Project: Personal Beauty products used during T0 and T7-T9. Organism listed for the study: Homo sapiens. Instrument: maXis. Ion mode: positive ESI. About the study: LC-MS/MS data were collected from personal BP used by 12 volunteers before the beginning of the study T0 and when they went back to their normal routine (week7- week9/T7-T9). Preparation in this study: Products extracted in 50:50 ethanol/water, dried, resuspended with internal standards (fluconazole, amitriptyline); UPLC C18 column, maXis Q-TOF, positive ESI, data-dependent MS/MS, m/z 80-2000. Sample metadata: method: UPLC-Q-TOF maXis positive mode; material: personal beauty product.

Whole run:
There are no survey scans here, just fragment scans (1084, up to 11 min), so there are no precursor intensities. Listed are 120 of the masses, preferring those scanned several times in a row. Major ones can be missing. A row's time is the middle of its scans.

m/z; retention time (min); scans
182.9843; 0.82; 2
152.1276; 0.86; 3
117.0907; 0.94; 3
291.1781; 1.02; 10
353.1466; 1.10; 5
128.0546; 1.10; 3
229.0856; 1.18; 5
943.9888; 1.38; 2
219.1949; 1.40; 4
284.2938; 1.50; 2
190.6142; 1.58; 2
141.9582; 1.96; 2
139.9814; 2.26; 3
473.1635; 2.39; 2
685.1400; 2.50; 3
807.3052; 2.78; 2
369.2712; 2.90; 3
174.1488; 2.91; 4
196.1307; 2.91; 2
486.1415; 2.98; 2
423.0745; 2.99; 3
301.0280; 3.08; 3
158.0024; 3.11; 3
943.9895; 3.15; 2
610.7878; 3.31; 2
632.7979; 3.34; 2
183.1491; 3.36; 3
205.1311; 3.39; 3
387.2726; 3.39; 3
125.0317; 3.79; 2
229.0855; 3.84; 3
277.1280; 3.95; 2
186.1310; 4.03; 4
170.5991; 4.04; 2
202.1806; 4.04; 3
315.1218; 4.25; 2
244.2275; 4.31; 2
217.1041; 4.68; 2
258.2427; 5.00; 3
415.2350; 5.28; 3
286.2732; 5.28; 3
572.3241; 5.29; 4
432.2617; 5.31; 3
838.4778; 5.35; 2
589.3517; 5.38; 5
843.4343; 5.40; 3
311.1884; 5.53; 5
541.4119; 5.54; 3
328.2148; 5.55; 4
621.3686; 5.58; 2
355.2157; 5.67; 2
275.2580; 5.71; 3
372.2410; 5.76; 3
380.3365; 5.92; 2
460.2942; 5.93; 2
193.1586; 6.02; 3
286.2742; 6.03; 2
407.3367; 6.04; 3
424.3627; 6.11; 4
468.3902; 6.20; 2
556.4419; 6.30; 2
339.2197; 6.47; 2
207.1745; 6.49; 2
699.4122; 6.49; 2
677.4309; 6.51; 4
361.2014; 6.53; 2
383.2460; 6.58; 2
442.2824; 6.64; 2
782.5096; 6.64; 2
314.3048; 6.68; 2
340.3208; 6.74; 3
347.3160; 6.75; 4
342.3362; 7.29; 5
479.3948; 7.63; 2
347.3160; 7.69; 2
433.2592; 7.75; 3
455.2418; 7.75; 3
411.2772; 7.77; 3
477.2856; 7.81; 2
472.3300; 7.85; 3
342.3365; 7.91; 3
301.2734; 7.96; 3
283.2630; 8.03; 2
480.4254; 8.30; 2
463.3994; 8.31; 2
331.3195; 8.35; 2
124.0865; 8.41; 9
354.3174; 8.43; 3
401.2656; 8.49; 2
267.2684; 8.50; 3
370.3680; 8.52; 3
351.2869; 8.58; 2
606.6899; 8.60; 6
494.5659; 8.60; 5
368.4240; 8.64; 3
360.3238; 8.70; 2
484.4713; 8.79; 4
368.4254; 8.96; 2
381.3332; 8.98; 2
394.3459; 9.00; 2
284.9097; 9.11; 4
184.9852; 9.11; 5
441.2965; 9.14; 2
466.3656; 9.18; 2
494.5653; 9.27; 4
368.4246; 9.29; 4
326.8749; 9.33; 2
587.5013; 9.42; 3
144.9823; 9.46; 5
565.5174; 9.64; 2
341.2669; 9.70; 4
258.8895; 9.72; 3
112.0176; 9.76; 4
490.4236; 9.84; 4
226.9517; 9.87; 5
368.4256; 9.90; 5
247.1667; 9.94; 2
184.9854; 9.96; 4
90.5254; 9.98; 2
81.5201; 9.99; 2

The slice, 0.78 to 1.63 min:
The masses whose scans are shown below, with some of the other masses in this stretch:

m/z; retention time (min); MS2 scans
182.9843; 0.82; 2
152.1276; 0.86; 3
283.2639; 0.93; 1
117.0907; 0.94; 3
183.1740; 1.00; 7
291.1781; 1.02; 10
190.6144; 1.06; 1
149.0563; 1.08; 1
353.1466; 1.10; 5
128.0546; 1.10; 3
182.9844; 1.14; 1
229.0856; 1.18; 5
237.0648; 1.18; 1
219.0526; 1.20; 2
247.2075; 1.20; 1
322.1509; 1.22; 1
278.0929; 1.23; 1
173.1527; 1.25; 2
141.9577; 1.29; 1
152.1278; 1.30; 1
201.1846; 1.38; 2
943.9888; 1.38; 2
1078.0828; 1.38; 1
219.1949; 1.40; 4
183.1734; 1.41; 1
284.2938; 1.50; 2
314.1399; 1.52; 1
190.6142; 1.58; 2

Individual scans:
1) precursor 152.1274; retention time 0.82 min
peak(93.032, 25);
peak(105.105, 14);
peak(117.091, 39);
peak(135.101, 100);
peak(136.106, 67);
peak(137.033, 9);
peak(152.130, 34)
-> Ion C6H18NO3+, likely [M+NH4]+ of C6H14O3; structure open. A better scan would help confirm this. Confidence 0.89.
Peaks: 117.091 C6H13O2+ (loss of H2O + NH3); 135.101 C6H15O3+ (loss of NH3)
Ranked candidates for C6H14O3 [M+NH4]+: 1,1'-oxydi-2-propanol, CC(O)COCC(C)O, p=0.11; 2-(2-Ethoxyethoxy)ethanol, CCOCCOCCO, p=0.09; other, p=0.80

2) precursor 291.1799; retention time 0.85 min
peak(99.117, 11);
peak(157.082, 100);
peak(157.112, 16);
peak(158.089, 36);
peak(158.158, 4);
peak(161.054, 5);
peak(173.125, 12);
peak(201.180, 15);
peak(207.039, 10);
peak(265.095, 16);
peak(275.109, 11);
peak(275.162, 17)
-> Best ion formula, uncertain: C12H28NaO6+. Another ion of the same compound would help confirm this. Much of the strong signal is not assigned to this ion.

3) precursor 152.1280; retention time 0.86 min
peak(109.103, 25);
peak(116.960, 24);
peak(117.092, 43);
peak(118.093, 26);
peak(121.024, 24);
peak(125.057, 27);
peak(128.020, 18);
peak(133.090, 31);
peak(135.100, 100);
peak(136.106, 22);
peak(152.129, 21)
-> Best ion formula, uncertain: C6H18NO3+. Much of the strong signal is not assigned to this ion.

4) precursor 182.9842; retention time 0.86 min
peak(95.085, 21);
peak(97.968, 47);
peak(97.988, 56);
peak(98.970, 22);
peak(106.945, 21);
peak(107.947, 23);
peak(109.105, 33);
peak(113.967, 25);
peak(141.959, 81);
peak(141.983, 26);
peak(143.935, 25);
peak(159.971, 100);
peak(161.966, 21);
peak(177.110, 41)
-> Likely inorganic or metal-containing ion. A better scan would help confirm this. Confidence 0.77.

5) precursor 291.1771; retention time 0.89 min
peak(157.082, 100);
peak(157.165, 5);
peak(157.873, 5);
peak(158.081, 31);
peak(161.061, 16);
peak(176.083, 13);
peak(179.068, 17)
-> Best ion formula, uncertain: C12H28NaO6+. Another ion of the same compound would help confirm this. Much of the strong signal is not assigned to this ion.

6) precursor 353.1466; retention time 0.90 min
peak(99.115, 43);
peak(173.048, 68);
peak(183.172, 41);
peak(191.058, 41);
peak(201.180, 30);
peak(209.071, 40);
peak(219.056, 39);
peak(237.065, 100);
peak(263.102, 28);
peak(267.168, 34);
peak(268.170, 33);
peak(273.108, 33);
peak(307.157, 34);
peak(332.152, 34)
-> Best ion formula, uncertain: C20H21N2O4+. A better scan would help confirm this. Confidence 0.61.
Peaks: 209.071 C13H9N2O+; 237.065 C14H9N2O2+; 263.102 C13H15N2O4+ (loss of C7H6)

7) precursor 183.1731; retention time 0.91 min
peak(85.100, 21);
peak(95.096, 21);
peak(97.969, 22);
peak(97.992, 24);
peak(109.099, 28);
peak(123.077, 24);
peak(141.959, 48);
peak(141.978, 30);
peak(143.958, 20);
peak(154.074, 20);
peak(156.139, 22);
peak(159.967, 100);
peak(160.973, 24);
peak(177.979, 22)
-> Best ion formula, uncertain: C12H23O+. The call may need more than this one scan. Much of the strong signal is not assigned to this ion.

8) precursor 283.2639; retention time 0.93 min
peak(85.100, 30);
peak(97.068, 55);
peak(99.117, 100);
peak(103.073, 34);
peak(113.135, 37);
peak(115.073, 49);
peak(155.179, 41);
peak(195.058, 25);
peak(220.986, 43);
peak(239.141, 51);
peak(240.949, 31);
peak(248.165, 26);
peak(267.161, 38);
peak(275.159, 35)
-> Best ion formula, uncertain: C18H35O2+. Much of the strong signal is not assigned to this ion.

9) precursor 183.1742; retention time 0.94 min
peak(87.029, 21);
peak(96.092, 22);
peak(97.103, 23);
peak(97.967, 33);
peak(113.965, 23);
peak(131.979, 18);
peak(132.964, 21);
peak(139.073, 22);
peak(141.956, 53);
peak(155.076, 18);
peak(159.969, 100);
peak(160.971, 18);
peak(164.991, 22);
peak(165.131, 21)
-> Best ion formula, uncertain: C12H23O+. The call may need more than this one scan. Much of the strong signal is not assigned to this ion.

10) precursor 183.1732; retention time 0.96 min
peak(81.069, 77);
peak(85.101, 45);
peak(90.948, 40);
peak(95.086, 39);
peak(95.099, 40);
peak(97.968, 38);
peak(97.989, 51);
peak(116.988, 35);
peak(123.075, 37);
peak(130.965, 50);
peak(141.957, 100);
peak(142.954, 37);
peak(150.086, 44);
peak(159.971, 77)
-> Best ion formula, uncertain: C12H23O+. The call may need more than this one scan. Much of the strong signal is not assigned to this ion.

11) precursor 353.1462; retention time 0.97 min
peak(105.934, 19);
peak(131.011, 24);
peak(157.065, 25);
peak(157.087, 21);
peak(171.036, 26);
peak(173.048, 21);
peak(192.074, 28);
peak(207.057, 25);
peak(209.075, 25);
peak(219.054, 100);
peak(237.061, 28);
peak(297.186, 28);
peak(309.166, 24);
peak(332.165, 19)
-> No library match. Formula candidates: C15H21N4O6+, score 0.08.

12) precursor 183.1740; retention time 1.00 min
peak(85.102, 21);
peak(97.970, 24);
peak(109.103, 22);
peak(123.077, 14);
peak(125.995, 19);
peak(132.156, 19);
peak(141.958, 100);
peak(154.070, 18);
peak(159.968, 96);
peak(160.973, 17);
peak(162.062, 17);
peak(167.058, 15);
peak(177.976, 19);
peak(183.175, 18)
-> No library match. No formula scored well. By mass alone: 85.102 C6H13+.

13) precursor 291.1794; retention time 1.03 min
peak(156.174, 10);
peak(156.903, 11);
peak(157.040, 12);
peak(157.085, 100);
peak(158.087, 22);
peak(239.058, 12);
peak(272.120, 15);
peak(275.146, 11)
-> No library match. Formula candidates: C14H27O6+, score 0.12. By mass alone: 156.174 C10H22N+.

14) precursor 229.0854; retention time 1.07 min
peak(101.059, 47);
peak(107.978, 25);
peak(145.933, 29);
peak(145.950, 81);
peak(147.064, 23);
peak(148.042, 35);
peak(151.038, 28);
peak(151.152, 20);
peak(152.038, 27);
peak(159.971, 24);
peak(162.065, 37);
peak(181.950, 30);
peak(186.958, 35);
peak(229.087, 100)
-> Composition C14H13O3+; not identified further. A better scan would help confirm this. Much of the strong signal is not assigned to this ion.

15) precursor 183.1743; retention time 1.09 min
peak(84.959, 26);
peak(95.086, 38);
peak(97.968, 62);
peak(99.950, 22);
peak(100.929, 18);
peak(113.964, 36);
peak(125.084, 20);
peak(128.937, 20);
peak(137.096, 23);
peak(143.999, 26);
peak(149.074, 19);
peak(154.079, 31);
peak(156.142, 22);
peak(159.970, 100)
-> Best ion formula, uncertain: C12H23O+. The call may need more than this one scan. Much of the strong signal is not assigned to this ion.

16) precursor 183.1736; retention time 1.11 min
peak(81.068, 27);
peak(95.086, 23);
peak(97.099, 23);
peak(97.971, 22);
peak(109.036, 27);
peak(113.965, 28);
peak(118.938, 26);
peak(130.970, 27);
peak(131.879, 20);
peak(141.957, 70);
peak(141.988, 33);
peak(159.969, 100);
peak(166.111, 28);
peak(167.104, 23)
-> Best ion formula, uncertain: C12H23O+. The call may need more than this one scan. Much of the strong signal is not assigned to this ion.

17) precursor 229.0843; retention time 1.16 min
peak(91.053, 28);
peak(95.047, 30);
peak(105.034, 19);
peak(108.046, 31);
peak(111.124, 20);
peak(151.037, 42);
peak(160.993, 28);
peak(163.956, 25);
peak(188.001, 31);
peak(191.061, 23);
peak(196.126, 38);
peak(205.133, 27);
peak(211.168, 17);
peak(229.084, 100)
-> Best ion formula, uncertain: C14H13O3+. A better scan would help confirm this. Much of the strong signal is not assigned to this ion.

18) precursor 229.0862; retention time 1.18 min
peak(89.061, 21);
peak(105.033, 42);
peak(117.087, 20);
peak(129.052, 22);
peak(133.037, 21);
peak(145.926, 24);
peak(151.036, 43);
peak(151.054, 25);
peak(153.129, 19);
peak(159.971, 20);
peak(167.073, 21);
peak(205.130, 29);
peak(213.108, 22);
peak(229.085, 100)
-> Best ion formula, uncertain: C14H13O3+. Much of the strong signal is not assigned to this ion.

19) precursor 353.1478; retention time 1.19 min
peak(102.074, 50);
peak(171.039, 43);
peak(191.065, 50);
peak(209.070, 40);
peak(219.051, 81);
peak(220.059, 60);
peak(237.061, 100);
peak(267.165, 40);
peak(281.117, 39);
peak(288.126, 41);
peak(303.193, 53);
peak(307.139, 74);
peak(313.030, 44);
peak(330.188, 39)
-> Best ion formula, uncertain: C20H21N2O4+. A better scan would help confirm this. Much of the strong signal is not assigned to this ion.

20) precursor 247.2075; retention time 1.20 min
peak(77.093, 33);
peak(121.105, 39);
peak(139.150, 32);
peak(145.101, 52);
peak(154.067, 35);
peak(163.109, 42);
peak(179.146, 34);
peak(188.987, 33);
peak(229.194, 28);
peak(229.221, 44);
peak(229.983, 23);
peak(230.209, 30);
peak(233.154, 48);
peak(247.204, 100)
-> Best ion formula, uncertain: C17H27O+. A better scan would help confirm this. Much of the strong signal is not assigned to this ion.

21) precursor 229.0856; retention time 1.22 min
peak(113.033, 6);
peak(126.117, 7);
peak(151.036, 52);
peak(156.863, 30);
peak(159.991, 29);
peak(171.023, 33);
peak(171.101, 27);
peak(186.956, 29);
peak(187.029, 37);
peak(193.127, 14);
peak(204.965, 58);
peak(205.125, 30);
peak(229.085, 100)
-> Best ion formula, uncertain: C14H13O3+. A better scan would help confirm this. Much of the strong signal is not assigned to this ion.

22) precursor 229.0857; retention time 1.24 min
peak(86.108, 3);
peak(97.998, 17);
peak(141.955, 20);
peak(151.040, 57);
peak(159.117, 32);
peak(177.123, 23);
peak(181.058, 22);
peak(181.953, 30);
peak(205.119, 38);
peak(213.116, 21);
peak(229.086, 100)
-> Best ion formula, uncertain: C14H13O3+.

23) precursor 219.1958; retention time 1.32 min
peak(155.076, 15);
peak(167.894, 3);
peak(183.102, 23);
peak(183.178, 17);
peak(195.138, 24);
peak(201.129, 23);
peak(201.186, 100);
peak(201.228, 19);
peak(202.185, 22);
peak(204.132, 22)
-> Best ion formula, uncertain: C12H27O3+. Much of the strong signal is not assigned to this ion.

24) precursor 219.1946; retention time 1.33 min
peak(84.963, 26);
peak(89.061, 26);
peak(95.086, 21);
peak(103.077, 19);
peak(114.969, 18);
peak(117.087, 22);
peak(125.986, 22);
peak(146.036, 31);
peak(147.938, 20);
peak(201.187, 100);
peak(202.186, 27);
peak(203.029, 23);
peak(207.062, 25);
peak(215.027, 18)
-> Best ion formula, uncertain: C12H27O3+. A better scan would help confirm this. Much of the strong signal is not assigned to this ion.

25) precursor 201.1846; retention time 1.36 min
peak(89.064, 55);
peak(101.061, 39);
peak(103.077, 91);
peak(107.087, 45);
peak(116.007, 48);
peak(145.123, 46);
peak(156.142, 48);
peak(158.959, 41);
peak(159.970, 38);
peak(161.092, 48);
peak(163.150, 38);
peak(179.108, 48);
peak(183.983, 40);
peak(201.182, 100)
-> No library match. No formula scored well. Precursor loses C4H8 to 145.123. By mass alone: 101.061 C5H9O2+.

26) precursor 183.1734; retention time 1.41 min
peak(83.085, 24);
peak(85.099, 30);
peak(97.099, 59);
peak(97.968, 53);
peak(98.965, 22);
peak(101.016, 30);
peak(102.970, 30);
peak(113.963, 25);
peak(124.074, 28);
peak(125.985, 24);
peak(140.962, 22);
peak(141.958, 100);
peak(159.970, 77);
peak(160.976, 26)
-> Best ion formula, uncertain: C12H23O+. Another ion of the same compound would help confirm this. Much of the strong signal is not assigned to this ion.

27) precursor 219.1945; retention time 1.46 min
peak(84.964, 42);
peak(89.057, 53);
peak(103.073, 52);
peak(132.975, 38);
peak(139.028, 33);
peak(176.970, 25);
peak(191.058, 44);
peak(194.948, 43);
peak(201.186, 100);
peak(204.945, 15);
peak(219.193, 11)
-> Best ion formula, uncertain: C12H27O3+. A better scan would help confirm this. Much of the strong signal is not assigned to this ion.

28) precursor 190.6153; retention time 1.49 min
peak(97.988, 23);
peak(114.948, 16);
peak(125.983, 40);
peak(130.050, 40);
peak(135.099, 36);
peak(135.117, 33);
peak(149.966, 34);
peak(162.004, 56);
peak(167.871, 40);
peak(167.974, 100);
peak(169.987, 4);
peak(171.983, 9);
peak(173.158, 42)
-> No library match. No formula scored well.

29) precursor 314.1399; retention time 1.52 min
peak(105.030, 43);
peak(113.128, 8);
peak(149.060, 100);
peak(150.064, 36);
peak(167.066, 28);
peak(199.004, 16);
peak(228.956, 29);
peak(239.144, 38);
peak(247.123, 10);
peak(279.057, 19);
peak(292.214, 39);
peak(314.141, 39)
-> Best ion formula, uncertain: C18H20NO4+.

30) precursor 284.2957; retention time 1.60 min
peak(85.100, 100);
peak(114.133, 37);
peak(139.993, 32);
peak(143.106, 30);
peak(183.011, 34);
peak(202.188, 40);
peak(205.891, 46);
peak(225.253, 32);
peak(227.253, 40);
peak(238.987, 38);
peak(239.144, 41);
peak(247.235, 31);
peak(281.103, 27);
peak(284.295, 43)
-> Best ion formula, uncertain: C18H38NO+. Much of the strong signal is not assigned to this ion.

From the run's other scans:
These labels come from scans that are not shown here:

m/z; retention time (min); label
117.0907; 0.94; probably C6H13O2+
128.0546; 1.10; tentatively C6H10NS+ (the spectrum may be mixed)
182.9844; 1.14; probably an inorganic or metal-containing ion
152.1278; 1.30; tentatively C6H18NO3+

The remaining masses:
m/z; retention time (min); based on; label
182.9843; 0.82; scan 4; probably an inorganic or metal-containing ion
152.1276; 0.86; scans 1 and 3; probably C6H14O3 [M+NH4]+
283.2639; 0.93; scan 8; tentatively C18H35O2+ (the spectrum may be mixed)
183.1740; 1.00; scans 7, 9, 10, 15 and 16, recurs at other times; tentatively C12H23O+ (the spectrum may be mixed) (perhaps background, or a peak's tail)
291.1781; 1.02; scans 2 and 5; tentatively C12H28NaO6+ (the spectrum may be mixed)
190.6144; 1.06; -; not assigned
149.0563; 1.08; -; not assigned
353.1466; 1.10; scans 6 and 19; tentatively C20H21N2O4+
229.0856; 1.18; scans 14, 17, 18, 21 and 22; probably C14H13O3+ (the spectrum may be mixed)
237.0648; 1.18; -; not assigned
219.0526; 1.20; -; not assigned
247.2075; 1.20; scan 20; tentatively C17H27O+ (the spectrum may be mixed)
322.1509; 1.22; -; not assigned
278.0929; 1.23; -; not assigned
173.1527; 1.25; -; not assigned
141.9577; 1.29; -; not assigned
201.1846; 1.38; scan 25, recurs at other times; not assigned (perhaps background, or a peak's tail)
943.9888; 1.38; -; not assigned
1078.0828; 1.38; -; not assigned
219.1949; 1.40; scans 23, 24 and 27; tentatively C12H27O3+ (the spectrum may be mixed)
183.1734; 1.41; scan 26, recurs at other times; tentatively C12H23O+ (the spectrum may be mixed) (perhaps background, or a peak's tail)
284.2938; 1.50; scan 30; tentatively C18H38NO+ (the spectrum may be mixed)
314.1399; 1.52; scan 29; tentatively C18H20NO4+
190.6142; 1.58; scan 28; not assigned